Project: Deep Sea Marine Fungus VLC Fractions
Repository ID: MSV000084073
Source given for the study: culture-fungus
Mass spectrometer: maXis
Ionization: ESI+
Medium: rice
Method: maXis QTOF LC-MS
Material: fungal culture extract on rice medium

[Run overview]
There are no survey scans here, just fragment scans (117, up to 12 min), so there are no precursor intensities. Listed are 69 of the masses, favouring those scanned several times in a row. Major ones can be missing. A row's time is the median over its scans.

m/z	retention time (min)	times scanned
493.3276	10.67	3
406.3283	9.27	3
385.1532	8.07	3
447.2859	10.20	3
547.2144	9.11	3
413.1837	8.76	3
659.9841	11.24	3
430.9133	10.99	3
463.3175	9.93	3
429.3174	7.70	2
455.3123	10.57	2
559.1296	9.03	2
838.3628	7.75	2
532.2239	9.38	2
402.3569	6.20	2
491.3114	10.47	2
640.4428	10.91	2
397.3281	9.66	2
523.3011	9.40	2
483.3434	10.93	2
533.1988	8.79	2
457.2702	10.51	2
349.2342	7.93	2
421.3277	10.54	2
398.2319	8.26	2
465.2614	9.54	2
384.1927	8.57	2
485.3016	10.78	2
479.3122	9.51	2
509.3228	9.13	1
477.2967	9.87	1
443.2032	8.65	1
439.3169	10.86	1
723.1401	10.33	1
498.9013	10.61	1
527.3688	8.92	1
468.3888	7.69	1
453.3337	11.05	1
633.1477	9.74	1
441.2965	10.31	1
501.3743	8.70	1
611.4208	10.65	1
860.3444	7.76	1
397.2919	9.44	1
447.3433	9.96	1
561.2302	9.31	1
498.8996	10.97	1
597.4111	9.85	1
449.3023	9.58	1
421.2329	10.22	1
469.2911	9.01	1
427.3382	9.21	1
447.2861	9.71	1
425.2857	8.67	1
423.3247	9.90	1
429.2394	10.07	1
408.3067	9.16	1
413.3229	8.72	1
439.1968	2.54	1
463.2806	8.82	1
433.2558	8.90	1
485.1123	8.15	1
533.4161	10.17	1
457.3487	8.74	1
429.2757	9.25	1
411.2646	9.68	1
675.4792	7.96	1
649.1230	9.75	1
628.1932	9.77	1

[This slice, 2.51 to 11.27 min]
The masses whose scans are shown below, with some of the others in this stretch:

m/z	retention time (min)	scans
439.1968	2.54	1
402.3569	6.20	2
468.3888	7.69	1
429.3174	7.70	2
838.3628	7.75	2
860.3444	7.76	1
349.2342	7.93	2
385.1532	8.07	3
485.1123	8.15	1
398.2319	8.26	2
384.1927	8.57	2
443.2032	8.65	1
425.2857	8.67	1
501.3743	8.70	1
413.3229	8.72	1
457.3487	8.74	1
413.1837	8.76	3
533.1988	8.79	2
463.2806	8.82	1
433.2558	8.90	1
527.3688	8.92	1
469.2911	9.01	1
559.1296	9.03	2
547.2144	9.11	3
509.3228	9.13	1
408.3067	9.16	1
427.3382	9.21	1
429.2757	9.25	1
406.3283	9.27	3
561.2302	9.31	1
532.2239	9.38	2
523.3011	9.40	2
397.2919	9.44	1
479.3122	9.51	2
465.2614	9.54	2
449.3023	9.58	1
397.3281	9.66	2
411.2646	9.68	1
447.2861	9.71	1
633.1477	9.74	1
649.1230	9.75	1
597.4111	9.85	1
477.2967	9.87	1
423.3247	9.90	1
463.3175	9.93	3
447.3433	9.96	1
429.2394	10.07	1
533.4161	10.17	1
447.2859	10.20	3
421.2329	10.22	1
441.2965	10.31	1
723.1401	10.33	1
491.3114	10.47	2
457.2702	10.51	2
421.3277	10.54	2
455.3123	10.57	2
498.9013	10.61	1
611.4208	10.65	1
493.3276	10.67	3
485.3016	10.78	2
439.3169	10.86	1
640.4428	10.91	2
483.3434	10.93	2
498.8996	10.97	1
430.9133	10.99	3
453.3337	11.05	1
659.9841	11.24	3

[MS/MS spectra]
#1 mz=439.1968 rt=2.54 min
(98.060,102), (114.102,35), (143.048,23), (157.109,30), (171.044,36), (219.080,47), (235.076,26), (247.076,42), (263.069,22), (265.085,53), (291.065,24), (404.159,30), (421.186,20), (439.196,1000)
Ion C23H27N4O5+, likely [M+H]+ of C23H26N4O5; structure open.
Peak assignments:
98.060 C5H8NO+
114.102 C5H12N3+
143.048 C10H7O+
157.109 C6H13N4O+
171.044 C11H7O2+
219.080 C16H11O+
263.069 C17H11O3+ (loss of C6H16N4O2)
265.085 C17H13O3+ (loss of C6H14N4O2)
404.159 C23H22N3O4+ (loss of H2O + NH3)
421.186 C23H25N4O4+ (loss of H2O)
439.196 C23H27N4O5+ (precursor)
Ranked candidates for C23H26N4O5 [M+H]+:
NC(N)=NCCCCNC(=O)C1c2cc(C=CC(=O)O)ccc2OC1c1ccc(O)cc1 38%
NC(N)=NCCCCNC(=O)C=Cc1ccc2c(c1)C(C(=O)O)C(c1ccc(O)cc1)O2 7%
N=C(N)NCCCCNC(=O)C1C(=Cc2ccc(O)cc2)C(=O)OC1c1ccc(O)cc1 (in silico) 3%
other 52%

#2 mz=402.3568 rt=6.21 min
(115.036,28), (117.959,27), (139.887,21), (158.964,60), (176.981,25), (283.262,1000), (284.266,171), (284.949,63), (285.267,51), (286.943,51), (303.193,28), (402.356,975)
Best ion formula, uncertain: C23H48NO4+.
Peak assignments:
283.262 C18H35O2+ (loss of C5H13NO2)
402.356 C23H48NO4+ (precursor)

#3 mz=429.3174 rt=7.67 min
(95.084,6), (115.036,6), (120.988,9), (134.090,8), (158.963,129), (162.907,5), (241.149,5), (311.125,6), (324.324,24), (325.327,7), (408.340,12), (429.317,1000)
Best ion formula, uncertain: C22H46NaO6+. This ion alone may not settle the call.

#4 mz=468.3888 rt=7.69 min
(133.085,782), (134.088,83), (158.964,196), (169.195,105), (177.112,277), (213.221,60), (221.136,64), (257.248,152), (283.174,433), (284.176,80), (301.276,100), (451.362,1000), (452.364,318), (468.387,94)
[M+NH4]+ of C24H50O7; a weak lead is Hexaethylene glycol monododecyl ether, CCCCCCCCCCCCOCCOCCOCCOCCOCCOCCO or something close to it. Class: Organooxygen compounds.
Peak assignments:
169.195 C12H25+
213.221 C14H29O+
283.174 C12H27O7+ (loss of C12H27N)
451.362 C24H51O7+ (loss of NH3)
468.387 C24H54NO7+ (precursor)

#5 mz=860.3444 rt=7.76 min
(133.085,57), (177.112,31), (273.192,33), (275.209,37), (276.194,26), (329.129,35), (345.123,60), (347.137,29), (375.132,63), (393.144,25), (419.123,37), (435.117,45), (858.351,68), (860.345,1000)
No annotation.

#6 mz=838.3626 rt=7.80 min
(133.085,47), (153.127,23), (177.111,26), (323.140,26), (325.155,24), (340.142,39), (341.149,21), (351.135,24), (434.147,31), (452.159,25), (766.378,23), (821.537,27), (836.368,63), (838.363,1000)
Not annotated.

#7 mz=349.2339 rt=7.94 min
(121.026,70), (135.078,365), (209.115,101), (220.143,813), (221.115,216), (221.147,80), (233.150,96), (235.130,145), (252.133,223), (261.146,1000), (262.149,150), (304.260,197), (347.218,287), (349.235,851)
Tentative formulas, best first: C19H34NaO4+ 0.23.

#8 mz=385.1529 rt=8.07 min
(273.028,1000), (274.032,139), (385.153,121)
[M+Na]+ of C20H27O4P, probably 2-Ethylhexyl diphenyl phosphate, CCCCC(CC)COP(=O)(Oc1ccccc1)Oc1ccccc1.
Peak assignments:
273.028 C12H11NaO4P+ (loss of C8H16)
385.153 C20H27NaO4P+ (precursor)
Ranked candidates for C20H27O4P [M+Na]+:
2-Ethylhexyl diphenyl phosphate, CCCCC(CC)COP(=O)(Oc1ccccc1)Oc1ccccc1 80%
other 20%

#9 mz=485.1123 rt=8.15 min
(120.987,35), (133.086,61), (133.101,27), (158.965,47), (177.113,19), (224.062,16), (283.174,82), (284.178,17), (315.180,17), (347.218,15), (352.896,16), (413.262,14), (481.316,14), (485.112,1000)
Unknown.

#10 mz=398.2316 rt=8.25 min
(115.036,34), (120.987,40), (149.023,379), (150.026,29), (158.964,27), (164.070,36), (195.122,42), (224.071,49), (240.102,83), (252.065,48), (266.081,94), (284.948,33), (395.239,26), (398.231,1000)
[M+H]+ of C24H31NO4; probably Diethylamino hydroxybenzoyl hexyl benzoate, CCCCCCOC(=O)c1ccccc1C(=O)c1ccc(N(CC)CC)cc1O or a near isomer. Class: Benzene and substituted derivatives. A better scan would help confirm this.
Peak assignments:
149.023 C8H5O3+
164.070 C9H10NO2+
224.071 C14H10NO2+ (loss of C10H22O2)
240.102 C15H14NO2+ (loss of C9H18O2)
398.231 C24H32NO4+ (precursor)
Ranked candidates for C24H31NO4 [M+H]+:
Diethylamino hydroxybenzoyl hexyl benzoate, CCCCCCOC(=O)c1ccccc1C(=O)c1ccc(N(CC)CC)cc1O 25%
other 75%

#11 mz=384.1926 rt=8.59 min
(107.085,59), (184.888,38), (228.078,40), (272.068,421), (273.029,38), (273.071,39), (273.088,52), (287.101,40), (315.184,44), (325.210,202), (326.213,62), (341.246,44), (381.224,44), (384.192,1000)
[M+Na]+ of C24H27NO2; best candidate, uncertain: Octocrylene, CCCCC(CC)COC(=O)C(C#N)=C(c1ccccc1)c1ccccc1. Class: Benzene and substituted derivatives.
Peak assignments:
107.085 C8H11+
228.078 C15H11NNa+ (loss of C9H16O2)
272.068 C16H11NNaO2+ (loss of C8H16)
273.088 C17H14NaO2+ (loss of C7H13N)
384.192 C24H27NNaO2+ (precursor)

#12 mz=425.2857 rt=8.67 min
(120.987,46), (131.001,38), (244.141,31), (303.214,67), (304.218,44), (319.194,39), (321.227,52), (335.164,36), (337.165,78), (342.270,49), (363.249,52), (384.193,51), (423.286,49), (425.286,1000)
Best ion formula, uncertain: C22H42NaO6+.

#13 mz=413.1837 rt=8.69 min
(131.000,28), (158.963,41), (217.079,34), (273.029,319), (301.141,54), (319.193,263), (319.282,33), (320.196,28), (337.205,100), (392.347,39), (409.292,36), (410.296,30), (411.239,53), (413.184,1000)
[M+Na]+ of C22H31O4P; a weak lead is Isodecyl diphenyl phosphate, CC(C)CCCCCCCOP(=O)(Oc1ccccc1)Oc1ccccc1 or something close to it.

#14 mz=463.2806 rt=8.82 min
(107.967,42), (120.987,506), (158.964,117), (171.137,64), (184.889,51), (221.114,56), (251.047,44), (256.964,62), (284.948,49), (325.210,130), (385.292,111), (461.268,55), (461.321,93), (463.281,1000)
Unassigned.

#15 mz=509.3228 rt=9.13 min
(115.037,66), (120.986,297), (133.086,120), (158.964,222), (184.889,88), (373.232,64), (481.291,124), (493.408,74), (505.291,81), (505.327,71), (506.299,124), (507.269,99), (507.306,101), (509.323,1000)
Neutral losses: C2H4 to 481.291.

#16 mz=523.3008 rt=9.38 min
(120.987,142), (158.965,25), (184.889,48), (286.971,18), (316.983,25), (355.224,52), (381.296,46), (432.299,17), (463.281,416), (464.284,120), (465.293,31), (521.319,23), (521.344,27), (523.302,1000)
Ion C30H44NaO6+, likely [M+Na]+ of C30H44O6; structure open.
Peak assignments:
355.224 C21H32NaO3+ (loss of C9H12O3)
463.281 C28H40NaO4+ (loss of C2H4O2)
523.302 C30H44NaO6+ (precursor)

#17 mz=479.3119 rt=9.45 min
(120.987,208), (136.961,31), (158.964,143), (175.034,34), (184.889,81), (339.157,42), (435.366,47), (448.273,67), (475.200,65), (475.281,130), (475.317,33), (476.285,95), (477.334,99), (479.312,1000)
Unassigned.

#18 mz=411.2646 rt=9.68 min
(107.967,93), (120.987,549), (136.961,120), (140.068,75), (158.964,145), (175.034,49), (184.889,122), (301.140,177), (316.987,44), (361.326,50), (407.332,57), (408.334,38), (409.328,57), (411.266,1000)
Unassigned.

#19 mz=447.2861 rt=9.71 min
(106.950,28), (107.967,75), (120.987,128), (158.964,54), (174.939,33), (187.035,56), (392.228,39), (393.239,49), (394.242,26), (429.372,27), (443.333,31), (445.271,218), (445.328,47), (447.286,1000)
Unassigned.

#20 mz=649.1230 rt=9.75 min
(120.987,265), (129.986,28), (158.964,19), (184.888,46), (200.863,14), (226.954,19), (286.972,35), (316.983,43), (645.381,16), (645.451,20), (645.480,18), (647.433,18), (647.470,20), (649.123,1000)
Reads as inorganic or metal-containing ion.

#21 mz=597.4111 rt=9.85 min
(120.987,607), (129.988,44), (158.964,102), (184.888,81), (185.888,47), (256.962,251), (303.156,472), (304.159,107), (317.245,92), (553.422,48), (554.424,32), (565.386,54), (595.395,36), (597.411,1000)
Best ion formula, uncertain: C35H58NaO6+.

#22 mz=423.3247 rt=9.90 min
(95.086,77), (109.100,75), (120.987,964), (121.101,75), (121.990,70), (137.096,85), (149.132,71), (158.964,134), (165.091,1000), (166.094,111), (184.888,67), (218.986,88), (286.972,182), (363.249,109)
Best ion formula, uncertain: C29H43O2+. Much of the strong signal is not assigned to this ion.

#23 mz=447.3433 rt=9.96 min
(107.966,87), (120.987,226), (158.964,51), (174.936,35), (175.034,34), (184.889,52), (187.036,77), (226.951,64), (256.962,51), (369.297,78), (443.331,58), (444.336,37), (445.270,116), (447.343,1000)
Neutral losses: C6H6 to 369.297.

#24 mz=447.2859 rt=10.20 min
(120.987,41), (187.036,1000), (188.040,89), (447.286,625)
Ion C28H40NaO3+, likely [M+Na]+ of C28H40O3; structure open.
Peak assignments:
187.036 C9H8NaO3+
447.286 C28H40NaO3+ (precursor)

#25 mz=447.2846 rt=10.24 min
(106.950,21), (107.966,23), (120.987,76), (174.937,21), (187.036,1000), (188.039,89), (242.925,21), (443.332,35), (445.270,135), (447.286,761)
Ion C28H40NaO3+, likely [M+Na]+ of C28H40O3; structure open. A better scan would help confirm this.
Peak assignments:
187.036 C9H8NaO3+
447.286 C28H40NaO3+ (precursor)

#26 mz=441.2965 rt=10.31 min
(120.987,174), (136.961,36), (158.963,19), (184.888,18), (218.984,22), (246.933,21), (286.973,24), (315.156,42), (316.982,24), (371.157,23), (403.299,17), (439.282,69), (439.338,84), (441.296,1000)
Best ion formula, uncertain: C26H42NaO4+. This ion alone may not settle the call.

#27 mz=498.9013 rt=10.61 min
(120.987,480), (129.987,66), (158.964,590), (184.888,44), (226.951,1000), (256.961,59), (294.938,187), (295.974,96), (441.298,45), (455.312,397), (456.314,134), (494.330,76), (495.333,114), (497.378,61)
Reads as salt cluster ion.

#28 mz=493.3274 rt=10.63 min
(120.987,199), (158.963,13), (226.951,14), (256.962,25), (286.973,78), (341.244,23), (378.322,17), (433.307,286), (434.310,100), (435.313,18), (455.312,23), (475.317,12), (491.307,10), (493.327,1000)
Best ion formula, uncertain: C30H46NaO4+.

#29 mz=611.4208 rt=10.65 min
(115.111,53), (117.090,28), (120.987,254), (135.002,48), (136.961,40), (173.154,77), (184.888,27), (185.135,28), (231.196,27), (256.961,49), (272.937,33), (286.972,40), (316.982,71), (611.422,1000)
Not annotated.

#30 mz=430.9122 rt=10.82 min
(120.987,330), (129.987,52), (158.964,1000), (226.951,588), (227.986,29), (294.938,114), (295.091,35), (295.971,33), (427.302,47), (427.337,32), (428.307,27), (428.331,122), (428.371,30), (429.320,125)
Reads as salt cluster ion.

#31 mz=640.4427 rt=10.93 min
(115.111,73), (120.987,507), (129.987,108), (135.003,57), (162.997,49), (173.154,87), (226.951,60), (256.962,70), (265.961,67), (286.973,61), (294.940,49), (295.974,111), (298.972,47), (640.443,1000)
Not annotated.

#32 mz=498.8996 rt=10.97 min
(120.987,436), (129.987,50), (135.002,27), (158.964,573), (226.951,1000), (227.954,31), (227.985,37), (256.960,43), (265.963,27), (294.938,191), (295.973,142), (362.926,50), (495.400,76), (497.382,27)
Reads as salt cluster ion.

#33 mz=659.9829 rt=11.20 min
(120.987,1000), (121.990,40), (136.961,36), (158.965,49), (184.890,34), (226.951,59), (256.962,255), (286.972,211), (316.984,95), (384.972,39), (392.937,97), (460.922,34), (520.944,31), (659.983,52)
Reads as inorganic or metal-containing ion.

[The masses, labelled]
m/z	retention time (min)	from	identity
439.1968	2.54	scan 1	probably C23H26N4O5 [M+H]+
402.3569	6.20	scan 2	tentatively C23H48NO4+
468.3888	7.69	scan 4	tentatively Hexaethylene glycol monododecyl ether or an isomer, C24H50O7 [M+NH4]+, usually a lab contaminant
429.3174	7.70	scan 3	tentatively C22H46NaO6+
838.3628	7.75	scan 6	unassigned
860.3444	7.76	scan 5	unassigned
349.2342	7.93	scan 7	unassigned
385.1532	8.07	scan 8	likely 2-Ethylhexyl diphenyl phosphate, C20H27O4P [M+Na]+, usually a lab contaminant
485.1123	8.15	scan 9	unassigned
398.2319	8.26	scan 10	likely Diethylamino hydroxybenzoyl hexyl benzoate or an isomer, C24H31NO4 [M+H]+
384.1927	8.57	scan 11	tentatively Octocrylene, C24H27NO2 [M+Na]+, usually a lab contaminant
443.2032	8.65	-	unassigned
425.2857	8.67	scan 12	tentatively C22H42NaO6+
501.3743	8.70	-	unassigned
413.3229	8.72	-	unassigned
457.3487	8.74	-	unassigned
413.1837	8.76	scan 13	tentatively Isodecyl diphenyl phosphate or an isomer, C22H31O4P [M+Na]+, usually a lab contaminant
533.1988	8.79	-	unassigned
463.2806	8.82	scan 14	unassigned
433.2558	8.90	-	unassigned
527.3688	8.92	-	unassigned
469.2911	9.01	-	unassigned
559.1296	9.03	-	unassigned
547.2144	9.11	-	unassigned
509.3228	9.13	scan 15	unassigned
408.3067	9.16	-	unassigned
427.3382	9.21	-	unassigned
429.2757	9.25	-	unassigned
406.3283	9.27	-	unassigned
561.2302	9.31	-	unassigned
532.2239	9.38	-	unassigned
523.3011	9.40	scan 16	probably C30H44O6 [M+Na]+
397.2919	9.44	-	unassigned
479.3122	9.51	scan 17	unassigned
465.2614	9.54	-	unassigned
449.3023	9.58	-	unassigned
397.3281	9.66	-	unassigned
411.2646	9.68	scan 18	unassigned
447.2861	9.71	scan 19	unassigned
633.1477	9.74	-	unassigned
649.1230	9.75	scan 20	probably an inorganic or metal-containing ion
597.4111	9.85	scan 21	tentatively C35H58NaO6+
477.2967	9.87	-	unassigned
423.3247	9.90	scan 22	tentatively C29H43O2+ (the spectrum may be mixed)
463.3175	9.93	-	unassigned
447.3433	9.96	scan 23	unassigned
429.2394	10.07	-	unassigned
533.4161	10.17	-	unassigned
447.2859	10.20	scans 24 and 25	probably C28H40O3 [M+Na]+
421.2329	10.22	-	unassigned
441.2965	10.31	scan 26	tentatively C26H42NaO4+
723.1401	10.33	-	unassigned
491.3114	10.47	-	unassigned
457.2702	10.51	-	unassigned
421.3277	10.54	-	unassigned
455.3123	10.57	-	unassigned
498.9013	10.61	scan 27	probably a salt cluster ion
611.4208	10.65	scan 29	unassigned
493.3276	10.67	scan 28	tentatively C30H46NaO4+
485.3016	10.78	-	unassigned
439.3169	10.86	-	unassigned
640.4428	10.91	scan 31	unassigned
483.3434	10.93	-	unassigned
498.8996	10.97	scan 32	probably a salt cluster ion
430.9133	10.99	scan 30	probably a salt cluster ion
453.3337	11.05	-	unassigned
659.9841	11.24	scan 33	probably an inorganic or metal-containing ion